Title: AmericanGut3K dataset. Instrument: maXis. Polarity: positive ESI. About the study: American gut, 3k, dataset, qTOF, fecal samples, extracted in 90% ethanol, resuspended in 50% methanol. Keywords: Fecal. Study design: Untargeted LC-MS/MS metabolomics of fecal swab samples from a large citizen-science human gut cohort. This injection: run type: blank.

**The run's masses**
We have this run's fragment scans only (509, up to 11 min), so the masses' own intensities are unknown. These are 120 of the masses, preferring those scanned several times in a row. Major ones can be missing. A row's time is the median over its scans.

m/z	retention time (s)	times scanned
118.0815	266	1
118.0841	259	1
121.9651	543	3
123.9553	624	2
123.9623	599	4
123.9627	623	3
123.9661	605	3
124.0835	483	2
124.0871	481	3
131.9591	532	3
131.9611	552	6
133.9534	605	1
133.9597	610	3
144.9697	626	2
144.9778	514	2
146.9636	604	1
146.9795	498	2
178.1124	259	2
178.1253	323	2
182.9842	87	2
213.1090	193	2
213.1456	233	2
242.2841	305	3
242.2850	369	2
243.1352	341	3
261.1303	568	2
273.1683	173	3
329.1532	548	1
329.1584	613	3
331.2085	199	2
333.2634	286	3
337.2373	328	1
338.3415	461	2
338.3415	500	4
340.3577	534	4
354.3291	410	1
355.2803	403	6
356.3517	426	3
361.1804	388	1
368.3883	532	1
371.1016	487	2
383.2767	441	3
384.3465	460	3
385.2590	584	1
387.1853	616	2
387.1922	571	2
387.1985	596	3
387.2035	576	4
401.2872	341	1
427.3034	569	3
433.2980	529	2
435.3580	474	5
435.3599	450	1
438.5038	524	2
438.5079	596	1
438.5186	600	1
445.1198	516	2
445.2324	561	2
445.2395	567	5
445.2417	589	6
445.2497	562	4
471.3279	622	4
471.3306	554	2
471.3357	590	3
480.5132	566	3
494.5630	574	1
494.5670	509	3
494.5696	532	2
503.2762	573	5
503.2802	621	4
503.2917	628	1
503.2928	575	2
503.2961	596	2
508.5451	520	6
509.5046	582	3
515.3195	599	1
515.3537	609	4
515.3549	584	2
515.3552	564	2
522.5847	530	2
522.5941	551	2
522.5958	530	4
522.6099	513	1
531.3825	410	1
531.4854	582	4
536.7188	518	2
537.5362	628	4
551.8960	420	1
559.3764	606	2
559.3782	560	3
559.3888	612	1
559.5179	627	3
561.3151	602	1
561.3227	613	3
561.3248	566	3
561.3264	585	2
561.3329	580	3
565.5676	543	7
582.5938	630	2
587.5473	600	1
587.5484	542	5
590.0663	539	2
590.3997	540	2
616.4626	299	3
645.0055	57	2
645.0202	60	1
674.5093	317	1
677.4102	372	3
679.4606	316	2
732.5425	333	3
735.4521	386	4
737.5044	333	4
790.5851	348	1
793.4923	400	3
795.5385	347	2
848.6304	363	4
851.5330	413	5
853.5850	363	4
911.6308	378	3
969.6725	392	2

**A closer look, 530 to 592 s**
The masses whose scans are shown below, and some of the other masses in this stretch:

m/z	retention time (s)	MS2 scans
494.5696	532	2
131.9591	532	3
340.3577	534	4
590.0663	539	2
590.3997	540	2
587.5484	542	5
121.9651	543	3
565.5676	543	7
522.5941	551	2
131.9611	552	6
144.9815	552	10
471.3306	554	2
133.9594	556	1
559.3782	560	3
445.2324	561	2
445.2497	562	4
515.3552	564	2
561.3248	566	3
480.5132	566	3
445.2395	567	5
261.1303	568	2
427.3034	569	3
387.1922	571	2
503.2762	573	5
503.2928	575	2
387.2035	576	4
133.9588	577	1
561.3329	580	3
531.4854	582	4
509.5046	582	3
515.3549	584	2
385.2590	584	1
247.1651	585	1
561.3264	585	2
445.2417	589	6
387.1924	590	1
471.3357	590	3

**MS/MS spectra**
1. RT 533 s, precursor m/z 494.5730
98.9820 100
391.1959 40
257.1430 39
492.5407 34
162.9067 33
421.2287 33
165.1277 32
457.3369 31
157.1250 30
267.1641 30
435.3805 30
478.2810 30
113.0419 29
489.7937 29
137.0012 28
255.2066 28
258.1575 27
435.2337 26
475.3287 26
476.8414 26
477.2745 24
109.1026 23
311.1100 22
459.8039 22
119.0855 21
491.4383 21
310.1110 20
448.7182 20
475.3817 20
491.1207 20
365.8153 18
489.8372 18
No formula scored well. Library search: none.

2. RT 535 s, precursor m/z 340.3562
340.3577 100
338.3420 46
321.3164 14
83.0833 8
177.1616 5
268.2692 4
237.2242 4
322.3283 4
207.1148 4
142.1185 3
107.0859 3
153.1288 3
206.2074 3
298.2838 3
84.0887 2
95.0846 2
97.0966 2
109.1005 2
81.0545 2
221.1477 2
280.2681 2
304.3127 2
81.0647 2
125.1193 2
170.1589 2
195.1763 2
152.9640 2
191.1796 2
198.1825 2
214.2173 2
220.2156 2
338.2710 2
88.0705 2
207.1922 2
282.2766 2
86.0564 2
The ion is C22H46NO+. A better scan would help confirm this.

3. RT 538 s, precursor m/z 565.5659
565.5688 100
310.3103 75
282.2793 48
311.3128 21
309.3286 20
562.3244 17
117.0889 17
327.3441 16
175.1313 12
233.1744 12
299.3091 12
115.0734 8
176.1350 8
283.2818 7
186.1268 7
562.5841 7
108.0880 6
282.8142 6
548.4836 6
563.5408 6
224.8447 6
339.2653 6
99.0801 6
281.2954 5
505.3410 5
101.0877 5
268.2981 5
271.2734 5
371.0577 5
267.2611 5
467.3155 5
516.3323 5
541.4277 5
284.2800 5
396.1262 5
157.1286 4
Ion formula probably C36H73N2O2+.

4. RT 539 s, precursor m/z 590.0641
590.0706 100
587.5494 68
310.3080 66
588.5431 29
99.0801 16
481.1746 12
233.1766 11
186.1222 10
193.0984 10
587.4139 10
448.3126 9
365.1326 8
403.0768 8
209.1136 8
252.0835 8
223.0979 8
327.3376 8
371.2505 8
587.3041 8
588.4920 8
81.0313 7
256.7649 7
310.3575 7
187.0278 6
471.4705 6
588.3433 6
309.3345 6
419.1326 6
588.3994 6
Reads as inorganic or metal-containing ion. A better scan would help confirm this.

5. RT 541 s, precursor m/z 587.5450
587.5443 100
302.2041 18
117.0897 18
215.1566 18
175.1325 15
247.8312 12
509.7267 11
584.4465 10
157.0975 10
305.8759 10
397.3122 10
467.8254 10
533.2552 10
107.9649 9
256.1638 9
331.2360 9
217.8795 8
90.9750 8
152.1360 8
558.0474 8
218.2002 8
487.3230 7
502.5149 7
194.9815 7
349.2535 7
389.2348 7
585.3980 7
Ion formula probably C36H72N2NaO2+. This ion alone may not settle the call.

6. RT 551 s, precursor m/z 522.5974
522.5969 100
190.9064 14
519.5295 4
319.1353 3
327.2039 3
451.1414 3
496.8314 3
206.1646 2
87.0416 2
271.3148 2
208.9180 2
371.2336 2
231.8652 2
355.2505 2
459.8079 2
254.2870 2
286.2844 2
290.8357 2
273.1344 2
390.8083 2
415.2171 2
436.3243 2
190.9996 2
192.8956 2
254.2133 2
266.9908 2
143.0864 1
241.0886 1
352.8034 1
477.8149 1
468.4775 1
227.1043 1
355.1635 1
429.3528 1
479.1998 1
Ion formula probably C36H76N+.

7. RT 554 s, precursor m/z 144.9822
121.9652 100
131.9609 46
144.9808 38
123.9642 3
Reads as inorganic or metal-containing ion.

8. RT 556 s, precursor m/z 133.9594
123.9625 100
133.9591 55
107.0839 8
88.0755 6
Reads as inorganic or metal-containing ion. A better scan would help confirm this.

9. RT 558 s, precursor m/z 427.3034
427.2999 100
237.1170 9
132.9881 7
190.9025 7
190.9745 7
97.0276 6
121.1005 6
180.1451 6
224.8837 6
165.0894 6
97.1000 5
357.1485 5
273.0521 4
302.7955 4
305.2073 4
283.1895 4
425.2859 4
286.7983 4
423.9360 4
Ion formula probably C22H44NaO6+. A better scan would help confirm this.

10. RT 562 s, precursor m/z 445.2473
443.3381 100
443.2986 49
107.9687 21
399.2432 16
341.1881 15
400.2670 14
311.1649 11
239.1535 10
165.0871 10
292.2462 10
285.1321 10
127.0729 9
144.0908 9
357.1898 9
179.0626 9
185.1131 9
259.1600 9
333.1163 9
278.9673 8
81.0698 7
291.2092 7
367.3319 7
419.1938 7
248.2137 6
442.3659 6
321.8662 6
Mass differences fit CH2O2 to 399.2432. No formula scored well. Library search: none.

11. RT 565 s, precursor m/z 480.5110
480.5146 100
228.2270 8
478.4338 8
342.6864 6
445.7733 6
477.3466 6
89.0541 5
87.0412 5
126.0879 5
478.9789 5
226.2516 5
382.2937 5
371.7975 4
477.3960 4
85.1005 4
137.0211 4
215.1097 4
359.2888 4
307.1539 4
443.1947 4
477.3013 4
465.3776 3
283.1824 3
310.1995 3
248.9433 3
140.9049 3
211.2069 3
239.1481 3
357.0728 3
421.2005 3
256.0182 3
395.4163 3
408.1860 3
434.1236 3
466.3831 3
Ion formula probably C32H66NO+. A better scan would help confirm this.

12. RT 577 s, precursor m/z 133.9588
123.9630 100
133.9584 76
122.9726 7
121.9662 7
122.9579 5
Reads as inorganic or metal-containing ion.

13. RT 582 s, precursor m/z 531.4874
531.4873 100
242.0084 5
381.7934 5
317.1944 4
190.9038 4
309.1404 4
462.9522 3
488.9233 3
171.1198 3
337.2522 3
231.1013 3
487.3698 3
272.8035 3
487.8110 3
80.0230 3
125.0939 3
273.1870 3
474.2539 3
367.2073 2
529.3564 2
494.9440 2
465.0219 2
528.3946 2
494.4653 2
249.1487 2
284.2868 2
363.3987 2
Ion formula probably C32H64N2NaO2+. This ion alone may not settle the call.

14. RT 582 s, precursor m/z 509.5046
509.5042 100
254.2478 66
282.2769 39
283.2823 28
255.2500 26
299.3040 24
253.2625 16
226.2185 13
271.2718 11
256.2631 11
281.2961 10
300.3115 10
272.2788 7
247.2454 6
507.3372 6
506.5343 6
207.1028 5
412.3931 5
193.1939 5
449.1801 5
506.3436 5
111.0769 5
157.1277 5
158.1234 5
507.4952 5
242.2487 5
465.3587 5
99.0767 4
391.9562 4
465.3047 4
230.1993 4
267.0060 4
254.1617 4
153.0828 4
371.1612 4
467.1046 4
Ion formula probably C32H65N2O2+. A better scan would help confirm this.
Fragment ions: 509.5042: precursor | 299.3040: C18H39N2O+ | 282.2769: C18H36NO+ | 281.2961: C18H37N2+ | 256.2631: C16H34NO+ | 254.2478: C16H32NO+ | 253.2625: C16H33N2+ | 242.2487: C15H32NO+ | 193.1939: C14H25+

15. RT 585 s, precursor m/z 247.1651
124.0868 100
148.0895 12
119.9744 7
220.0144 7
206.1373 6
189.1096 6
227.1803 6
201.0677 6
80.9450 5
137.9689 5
The ion is C11H23N2O4+. A better scan would help confirm this.

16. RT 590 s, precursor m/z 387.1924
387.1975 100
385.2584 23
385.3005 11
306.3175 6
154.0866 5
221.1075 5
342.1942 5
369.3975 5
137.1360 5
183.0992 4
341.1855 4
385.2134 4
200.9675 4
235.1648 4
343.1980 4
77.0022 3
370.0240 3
Mass differences fit CH2O2 to 341.1855. No formula scored well. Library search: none.

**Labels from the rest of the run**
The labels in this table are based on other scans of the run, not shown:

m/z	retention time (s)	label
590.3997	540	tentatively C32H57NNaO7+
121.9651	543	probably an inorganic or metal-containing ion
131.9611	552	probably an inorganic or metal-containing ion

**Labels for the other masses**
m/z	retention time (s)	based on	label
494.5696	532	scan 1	not assigned
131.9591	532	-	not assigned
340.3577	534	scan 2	probably C22H46NO+
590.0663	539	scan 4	probably an inorganic or metal-containing ion
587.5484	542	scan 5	tentatively C36H72N2NaO2+
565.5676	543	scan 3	tentatively C36H73N2O2+
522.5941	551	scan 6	tentatively C36H76N+
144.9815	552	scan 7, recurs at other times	probably an inorganic or metal-containing ion (perhaps background, or a peak's tail)
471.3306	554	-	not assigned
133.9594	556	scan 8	probably an inorganic or metal-containing ion
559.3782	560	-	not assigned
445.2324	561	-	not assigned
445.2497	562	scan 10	not assigned
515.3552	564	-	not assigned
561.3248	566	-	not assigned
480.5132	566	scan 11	tentatively C32H66NO+
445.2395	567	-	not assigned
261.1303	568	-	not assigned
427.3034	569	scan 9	tentatively C22H44NaO6+
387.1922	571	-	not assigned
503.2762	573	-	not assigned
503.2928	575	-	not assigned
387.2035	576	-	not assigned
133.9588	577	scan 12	probably an inorganic or metal-containing ion
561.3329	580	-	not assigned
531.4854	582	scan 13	tentatively C32H64N2NaO2+
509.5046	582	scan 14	tentatively C32H65N2O2+
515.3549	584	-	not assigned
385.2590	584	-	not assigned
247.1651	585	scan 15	probably C11H23N2O4+
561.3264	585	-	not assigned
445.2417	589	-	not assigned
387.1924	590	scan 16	not assigned
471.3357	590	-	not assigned